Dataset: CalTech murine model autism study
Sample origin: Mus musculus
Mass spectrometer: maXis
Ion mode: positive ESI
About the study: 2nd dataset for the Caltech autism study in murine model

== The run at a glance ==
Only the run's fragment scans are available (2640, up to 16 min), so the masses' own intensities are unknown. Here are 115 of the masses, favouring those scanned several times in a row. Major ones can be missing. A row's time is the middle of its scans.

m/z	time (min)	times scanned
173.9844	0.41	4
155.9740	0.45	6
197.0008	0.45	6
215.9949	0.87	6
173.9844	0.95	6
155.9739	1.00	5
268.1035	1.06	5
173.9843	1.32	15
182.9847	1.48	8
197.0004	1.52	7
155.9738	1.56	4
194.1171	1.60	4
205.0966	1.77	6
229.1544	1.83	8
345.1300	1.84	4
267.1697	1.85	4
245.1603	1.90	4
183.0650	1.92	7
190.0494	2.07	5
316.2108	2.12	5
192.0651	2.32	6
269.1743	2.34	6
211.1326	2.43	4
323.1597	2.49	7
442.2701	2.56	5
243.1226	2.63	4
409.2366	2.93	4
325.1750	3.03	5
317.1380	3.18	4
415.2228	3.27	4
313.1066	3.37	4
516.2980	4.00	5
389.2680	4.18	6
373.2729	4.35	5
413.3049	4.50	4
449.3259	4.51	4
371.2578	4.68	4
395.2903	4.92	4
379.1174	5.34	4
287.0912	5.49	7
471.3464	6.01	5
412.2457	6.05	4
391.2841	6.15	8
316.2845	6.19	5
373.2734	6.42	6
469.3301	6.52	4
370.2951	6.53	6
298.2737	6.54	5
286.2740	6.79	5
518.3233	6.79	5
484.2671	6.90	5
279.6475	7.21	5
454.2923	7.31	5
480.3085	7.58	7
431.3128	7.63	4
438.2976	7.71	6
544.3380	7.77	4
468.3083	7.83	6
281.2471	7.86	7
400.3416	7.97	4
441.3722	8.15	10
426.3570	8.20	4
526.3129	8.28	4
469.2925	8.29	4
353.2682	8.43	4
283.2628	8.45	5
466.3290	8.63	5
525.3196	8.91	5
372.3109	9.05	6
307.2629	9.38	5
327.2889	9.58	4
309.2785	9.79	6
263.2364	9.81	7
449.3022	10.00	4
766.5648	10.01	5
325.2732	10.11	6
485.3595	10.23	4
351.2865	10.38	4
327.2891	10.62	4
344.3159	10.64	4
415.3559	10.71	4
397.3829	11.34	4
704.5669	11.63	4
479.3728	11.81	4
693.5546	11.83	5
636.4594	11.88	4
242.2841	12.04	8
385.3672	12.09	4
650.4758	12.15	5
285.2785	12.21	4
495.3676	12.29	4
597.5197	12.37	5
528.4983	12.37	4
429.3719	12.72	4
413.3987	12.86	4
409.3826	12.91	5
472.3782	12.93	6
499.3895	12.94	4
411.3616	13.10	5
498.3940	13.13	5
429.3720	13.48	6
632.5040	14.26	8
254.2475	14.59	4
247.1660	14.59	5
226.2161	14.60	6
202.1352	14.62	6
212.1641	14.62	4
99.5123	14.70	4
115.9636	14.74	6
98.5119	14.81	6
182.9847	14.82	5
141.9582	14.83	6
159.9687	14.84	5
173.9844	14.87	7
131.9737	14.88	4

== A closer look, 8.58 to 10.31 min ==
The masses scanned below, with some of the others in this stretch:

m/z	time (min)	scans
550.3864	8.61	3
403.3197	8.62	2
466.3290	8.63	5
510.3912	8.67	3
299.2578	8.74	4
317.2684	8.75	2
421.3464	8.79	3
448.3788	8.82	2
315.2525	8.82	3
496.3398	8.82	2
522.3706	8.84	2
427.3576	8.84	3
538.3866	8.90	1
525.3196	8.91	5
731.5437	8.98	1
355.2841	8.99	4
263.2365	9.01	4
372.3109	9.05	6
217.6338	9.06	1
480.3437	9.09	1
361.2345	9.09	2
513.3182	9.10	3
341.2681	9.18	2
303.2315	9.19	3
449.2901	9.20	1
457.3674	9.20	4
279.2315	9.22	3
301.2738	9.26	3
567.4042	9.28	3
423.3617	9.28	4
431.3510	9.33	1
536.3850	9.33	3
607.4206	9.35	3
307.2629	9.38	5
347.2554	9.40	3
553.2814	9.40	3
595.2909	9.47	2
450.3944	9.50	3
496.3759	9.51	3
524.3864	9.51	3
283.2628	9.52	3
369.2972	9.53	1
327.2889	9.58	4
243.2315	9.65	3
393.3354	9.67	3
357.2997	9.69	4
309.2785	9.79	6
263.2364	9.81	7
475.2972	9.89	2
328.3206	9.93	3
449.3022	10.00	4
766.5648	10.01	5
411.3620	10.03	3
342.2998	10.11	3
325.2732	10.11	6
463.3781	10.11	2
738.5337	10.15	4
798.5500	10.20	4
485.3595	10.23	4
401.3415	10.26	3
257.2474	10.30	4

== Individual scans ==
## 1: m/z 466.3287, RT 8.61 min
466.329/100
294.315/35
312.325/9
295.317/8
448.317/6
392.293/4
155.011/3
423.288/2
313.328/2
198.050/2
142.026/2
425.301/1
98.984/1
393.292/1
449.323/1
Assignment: Likely formula C23H48NO6P ([M+H]+, ion C23H49NO6P+). Confidence 0.97. Class: Glycerophospholipids.
Possible structures for C23H48NO6P [M+H]+ (probability): CCCCCCCCC=CCCCCCCCCNCCOP(=O)(O)OCC(O)CO (in silico), p=9%; other, p=91%
Peak formulas, by exact mass: 142.026: C2H9NO4P+; 155.011: C3H8O5P+; 294.315: C20H40N+; 312.325: C20H42NO+; 448.317: C23H47NO5P+; 466.329: precursor

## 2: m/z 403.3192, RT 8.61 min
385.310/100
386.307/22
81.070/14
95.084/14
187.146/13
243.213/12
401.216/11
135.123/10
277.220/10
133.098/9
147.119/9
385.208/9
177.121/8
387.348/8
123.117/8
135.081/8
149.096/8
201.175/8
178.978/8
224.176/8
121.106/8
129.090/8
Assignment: Tentative composition C26H43O3+.

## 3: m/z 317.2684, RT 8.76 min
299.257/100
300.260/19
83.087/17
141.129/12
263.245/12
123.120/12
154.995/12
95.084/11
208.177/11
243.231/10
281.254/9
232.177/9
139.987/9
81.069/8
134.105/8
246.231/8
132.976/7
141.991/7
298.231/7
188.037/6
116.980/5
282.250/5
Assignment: Composition C18H37O4+; not identified further. Confidence 0.99.
Peak formulas, by exact mass: 81.069: C6H9+; 243.231: C15H31O2+; 299.257: C18H35O3+

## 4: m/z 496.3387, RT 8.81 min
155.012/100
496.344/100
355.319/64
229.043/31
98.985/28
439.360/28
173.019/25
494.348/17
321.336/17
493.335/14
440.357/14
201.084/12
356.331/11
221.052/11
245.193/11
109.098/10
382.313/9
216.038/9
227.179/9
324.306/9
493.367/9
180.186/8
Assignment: lysophosphatidylethanolamine; LPE 19:0; C24H50NO7P; [M+H]+. Branching and the place of the chain on the backbone are not determined.
Peak formulas, by exact mass: 98.985: H4O4P+; 227.179: C17H23+; 355.319: C22H43O3+

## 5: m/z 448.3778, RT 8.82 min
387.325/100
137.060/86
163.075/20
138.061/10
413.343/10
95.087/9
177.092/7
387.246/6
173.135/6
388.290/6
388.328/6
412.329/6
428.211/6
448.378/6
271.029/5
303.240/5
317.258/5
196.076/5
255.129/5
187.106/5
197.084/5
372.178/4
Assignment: Composition C28H50NO3+; not identified further. Confidence 0.93.
Peak formulas, by exact mass: 137.060: C8H9O2+; 163.075: C10H11O2+; 387.325: C26H43O2+; 448.378: precursor

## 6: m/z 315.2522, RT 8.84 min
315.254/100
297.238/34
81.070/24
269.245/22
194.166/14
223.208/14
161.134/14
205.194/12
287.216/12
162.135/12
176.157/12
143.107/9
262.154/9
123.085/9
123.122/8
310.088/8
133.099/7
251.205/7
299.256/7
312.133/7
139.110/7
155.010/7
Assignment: Likely formula C18H34O4 ([M+H]+, ion C18H35O4+).

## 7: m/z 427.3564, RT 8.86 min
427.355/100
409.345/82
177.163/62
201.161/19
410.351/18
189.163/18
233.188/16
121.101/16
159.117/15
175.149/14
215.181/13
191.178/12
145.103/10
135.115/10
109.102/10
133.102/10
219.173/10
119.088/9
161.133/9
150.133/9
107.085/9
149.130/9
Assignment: Composition C29H47O2+; not identified further. Confidence 1.00.
Peak formulas, by exact mass: 107.085: C8H11+; 121.101: C9H13+; 159.117: C12H15+; 177.163: C13H21+; 189.163: C14H21+; 191.178: C14H23+; 219.173: C15H23O+; 233.188: C16H25O+; 409.345: C29H45O+; 427.355: precursor

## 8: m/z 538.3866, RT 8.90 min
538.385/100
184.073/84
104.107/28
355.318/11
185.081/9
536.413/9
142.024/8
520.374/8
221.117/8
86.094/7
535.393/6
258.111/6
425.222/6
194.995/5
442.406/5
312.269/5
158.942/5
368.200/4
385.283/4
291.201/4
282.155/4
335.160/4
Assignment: Lipid: LPC 19:0 (C27H56NO7P, [M+H]+).
Peak formulas, by exact mass: 104.107: C5H14NO+; 184.073: C5H15NO4P+; 185.081: C9H13O4+; 221.117: C13H17O3+; 520.374: C27H55NO6P+; 538.385: precursor

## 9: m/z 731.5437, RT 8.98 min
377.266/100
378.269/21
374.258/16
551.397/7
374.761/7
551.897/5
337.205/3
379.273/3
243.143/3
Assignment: Likely the lipid MG 18:2 (C21H38O4, [2M+Na]+). Another ion of the same compound would help confirm this. Confidence 0.86.
Peak formulas, by exact mass: 374.258: C27H34O+•

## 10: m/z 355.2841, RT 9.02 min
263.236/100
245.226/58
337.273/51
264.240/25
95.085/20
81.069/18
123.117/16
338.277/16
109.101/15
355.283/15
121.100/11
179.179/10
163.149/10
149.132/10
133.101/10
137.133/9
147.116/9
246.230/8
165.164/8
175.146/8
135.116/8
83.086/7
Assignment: Appears at about the same time as scan 9, and the two masses fit one molecule, C21H38O4, as [2M+Na]+ there and [M+H]+ here. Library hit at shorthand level: MG 18:2 | C21H38O4 | [M+H]+. Double-bond position and branching are not determined. Belongs to monoacylglycerol.
Peak formulas, by exact mass: 81.069: C6H9+; 83.086: C6H11+; 95.085: C7H11+; 109.101: C8H13+; 121.100: C9H13+; 123.117: C9H15+; 133.101: C10H13+; 135.116: C10H15+; 137.133: C10H17+; 147.116: C11H15+; 149.132: C11H17+; 163.149: C12H19+; 179.179: C13H23+; 245.226: C18H29+; 263.236: C18H31O+; 337.273: C21H37O3+; 355.283: precursor

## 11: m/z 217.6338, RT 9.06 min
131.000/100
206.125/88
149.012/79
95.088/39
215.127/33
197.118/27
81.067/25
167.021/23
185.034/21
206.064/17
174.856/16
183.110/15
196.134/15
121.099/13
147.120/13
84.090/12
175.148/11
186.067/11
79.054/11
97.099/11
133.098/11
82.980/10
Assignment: No confident match or formula.

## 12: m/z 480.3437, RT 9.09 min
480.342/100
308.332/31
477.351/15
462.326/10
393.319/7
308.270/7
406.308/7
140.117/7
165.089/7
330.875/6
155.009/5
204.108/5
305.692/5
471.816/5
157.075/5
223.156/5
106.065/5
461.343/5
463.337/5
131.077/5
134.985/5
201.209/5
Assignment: Tentative composition C24H51NO6P+. This spectrum alone may not be enough to confirm it.

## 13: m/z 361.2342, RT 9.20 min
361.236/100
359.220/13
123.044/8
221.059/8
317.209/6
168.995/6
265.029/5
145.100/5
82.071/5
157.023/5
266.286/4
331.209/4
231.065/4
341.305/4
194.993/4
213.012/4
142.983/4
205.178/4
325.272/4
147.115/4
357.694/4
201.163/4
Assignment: Low-mass fragments fit 145.100 C11H13+, 123.044 C7H7O2+.

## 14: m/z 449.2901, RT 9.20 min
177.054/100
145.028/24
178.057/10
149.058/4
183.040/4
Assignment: Likely formula C26H40O6 ([M+H]+, ion C26H41O6+). This scan alone may not settle the call. Confidence 0.74.
Possible structures for C26H40O6 [M+H]+ (probability): 16-feruloyloxypalmitic acid, COc1cc(C=CC(=O)OCCCCCCCCCCCCCCCC(=O)O)ccc1O, p=27%; CCCCCCCCCCCCCCC(OC(=O)C=Cc1ccc(O)c(OC)c1)C(=O)O, p=3%; other, p=70%
Peak formulas, by exact mass: 145.028: C9H5O2+; 177.054: C10H9O3+

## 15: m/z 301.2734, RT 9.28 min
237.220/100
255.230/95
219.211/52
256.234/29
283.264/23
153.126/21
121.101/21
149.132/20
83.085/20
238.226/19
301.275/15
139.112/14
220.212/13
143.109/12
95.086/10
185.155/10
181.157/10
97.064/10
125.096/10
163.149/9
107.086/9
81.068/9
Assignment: Likely formula C18H36O3 ([M+H]+, ion C18H37O3+). Confidence 0.99. Class: Fatty Acyls.
Possible structures for C18H36O3 [M+H]+ (probability): ethyl 10-hydroxyhexadecanoate, CCCCCCC(O)CCCCCCCCC(=O)OCC, p=6%; ethyl 11-hydroxyhexadecanoate, CCCCCC(O)CCCCCCCCCC(=O)OCC, p=5%; ethyl 16-hydroxyhexadecanoate, CCOC(=O)CCCCCCCCCCCCCCCO, p=4%; other, p=85%
Peak formulas, by exact mass: 83.085: C6H11+; 95.086: C7H11+; 97.064: C6H9O+; 107.086: C8H11+; 121.101: C9H13+; 125.096: C8H13O+; 139.112: C9H15O+; 149.132: C11H17+; 219.211: C16H27+; 237.220: C16H29O+; 255.230: C16H31O2+; 301.275: precursor

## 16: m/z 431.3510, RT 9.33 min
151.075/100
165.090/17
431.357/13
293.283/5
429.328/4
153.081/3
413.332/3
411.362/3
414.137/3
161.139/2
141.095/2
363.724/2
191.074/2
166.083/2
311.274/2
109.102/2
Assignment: Composition C28H47O3+; not identified further. Confidence 0.94.
Peak formulas, by exact mass: 151.075: C9H11O2+; 165.090: C10H13O2+; 293.283: C20H37O+

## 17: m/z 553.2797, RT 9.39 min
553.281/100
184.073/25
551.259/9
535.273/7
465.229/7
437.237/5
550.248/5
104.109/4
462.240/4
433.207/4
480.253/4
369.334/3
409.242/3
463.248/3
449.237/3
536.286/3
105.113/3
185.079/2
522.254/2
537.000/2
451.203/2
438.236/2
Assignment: Low-mass fragments fit 105.113 C3H13N4+.

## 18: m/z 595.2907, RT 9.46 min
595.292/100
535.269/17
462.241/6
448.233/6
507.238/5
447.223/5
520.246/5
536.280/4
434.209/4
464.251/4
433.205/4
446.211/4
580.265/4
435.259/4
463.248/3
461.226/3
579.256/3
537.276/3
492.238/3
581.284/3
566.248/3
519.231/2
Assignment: Tentative composition C35H39N4O5+. Confidence 0.57. Class: Tetrapyrroles and derivatives.
Possible structures for C35H38N4O5 [M+H]+ (probability): C=Cc1c(C)c2cc3nc(cc4nc(cc5[nH]c(cc1[nH]2)c(C)c5C(C)OC)C(C)=C4CCC(=O)O)C(CCC(=O)O)=C3C, p=10%; other, p=90%
Peak formulas, by exact mass: 446.211: C31H28NO2+; 448.233: C27H32N2O4+•; 462.241: C32H32NO2+; 463.248: C30H31N4O+; 492.238: C32H32N2O3+•; 507.238: C31H31N4O3+; 520.246: C34H34NO4+; 535.269: C33H35N4O3+; 579.256: C34H35N4O5+; 580.265: C34H36N4O5+•; 595.292: precursor

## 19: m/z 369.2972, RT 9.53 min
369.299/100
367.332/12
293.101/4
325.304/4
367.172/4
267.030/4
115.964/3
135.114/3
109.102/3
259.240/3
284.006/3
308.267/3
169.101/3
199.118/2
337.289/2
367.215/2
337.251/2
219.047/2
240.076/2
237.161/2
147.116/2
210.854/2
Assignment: Low-mass fragments fit 169.101 C13H13+, 147.116 C11H15+.

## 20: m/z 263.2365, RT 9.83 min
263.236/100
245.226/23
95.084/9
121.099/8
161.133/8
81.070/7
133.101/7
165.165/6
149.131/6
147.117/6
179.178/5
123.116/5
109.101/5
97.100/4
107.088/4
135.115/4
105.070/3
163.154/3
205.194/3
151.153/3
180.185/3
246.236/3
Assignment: Composition C18H31O+; not identified further. Possibly formed in the source. Confidence 1.00.
Peak formulas, by exact mass: 81.070: C6H9+; 95.084: C7H11+; 97.100: C7H13+; 105.070: C8H9+; 109.101: C8H13+; 123.116: C9H15+; 133.101: C10H13+; 147.117: C11H15+; 149.131: C11H17+; 179.178: C13H23+; 205.194: C15H25+; 245.226: C18H29+; 263.236: precursor

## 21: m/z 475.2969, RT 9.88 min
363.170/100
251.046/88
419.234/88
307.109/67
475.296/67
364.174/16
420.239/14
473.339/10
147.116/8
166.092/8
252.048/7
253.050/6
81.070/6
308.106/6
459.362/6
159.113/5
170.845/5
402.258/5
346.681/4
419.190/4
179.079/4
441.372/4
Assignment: Likely formula C28H43O4P ([M+H]+, ion C28H44O4P+). Confidence 0.96. Class: Organic phosphoric acids and derivatives.
Possible structures for C28H43O4P [M+H]+ (probability): bis(2,4-ditert-butylphenyl) hydrogen phosphate, CC(C)(C)c1ccc(OP(=O)(O)Oc2ccc(C(C)(C)C)cc2C(C)(C)C)c(C(C)(C)C)c1, p=32%; other, p=68%
Peak formulas, by exact mass: 81.070: C6H9+; 147.116: C11H15+; 251.046: C12H12O4P+; 307.109: C16H20O4P+; 363.170: C20H28O4P+; 419.234: C24H36O4P+; 475.296: precursor

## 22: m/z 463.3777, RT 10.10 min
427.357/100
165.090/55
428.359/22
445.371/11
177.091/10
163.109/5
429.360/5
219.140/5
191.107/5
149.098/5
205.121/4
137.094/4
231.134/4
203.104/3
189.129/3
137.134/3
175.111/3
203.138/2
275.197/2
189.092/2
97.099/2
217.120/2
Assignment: Composition C29H51O4+; not identified further. Another ion of the same compound would help confirm this. Confidence 0.94.
Peak formulas, by exact mass: 165.090: C10H13O2+; 177.091: C11H13O2+; 191.107: C12H15O2+; 205.121: C13H17O2+; 427.357: C29H47O2+

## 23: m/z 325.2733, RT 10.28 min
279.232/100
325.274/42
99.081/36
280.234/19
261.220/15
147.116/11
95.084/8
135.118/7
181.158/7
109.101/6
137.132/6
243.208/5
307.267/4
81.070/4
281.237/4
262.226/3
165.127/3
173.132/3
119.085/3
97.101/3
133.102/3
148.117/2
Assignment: Tentatively the lipid FA 18:2;O ethyl ester (C20H36O3, [M+H]+). Confidence 0.55.
Peak formulas, by exact mass: 81.070: C6H9+; 99.081: C6H11O+; 109.101: C8H13+; 137.132: C10H17+; 147.116: C11H15+; 181.158: C12H21O+; 261.220: C18H29O+; 279.232: C18H31O2+; 325.274: precursor

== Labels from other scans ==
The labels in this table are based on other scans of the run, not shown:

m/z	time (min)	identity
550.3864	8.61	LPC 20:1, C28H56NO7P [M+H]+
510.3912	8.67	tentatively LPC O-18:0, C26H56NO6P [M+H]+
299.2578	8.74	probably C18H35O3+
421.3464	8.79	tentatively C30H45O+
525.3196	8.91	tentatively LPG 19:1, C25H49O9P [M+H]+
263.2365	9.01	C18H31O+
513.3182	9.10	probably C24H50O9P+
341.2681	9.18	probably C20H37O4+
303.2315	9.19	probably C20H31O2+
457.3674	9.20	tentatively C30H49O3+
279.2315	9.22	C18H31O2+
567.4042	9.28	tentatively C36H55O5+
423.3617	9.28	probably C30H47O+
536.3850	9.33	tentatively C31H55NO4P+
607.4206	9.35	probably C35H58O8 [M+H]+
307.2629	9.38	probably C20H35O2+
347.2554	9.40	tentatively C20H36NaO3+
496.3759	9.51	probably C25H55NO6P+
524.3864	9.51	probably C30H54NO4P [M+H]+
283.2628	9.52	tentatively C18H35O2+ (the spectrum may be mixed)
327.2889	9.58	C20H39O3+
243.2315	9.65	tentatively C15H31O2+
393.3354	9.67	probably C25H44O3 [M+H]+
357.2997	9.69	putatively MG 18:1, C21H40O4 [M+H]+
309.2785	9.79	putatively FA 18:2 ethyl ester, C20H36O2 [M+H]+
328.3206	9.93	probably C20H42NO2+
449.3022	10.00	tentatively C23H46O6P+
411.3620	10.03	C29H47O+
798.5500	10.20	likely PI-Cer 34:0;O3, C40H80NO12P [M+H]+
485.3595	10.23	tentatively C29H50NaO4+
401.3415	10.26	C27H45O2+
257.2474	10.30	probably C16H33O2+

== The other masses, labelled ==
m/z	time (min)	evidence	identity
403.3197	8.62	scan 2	tentatively C26H43O3+
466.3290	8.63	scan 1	probably C23H48NO6P [M+H]+
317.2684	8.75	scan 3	C18H37O4+
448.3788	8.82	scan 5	C28H50NO3+
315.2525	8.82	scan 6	probably C18H34O4 [M+H]+
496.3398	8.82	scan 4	LPE 19:0, C24H50NO7P [M+H]+
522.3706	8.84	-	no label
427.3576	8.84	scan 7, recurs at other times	C29H47O2+ (perhaps background, or a peak's tail)
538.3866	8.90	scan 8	LPC 19:0, C27H56NO7P [M+H]+
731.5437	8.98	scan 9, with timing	probably [2M+Na]+ of the molecule that gives 355.2841 (putatively MG 18:2)
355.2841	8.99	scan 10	putatively MG 18:2, C21H38O4 [M+H]+
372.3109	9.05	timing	probably [M+NH4]+ of the molecule that gives 355.2841 (putatively MG 18:2)
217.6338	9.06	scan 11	no label
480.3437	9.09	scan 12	tentatively C24H51NO6P+
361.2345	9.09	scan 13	no label
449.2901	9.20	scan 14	probably C26H40O6 [M+H]+
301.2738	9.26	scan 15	probably C18H36O3 [M+H]+
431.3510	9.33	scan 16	C28H47O3+
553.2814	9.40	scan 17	no label
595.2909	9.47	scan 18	tentatively C35H39N4O5+
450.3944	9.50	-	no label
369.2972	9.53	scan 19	no label
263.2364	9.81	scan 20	C18H31O+
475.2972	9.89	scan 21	probably C28H43O4P [M+H]+
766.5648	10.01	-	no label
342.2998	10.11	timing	probably [M+NH4]+ of the molecule that gives 325.2732 (tentatively FA 18:2;O ethyl ester)
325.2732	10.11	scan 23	tentatively FA 18:2;O ethyl ester, C20H36O3 [M+H]+
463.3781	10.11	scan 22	probably C29H51O4+
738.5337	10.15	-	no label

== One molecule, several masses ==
- At 8.99 min, 3 masses probably come from one molecule, putatively MG 18:2 (C21H38O4): 355.2841 [M+H]+, 372.3109 [M+NH4]+ and 731.5437 [2M+Na]+.
- At 10.11 min, 2 masses probably come from one molecule, tentatively FA 18:2;O ethyl ester (C20H36O3): 325.2732 [M+H]+ and 342.2998 [M+NH4]+.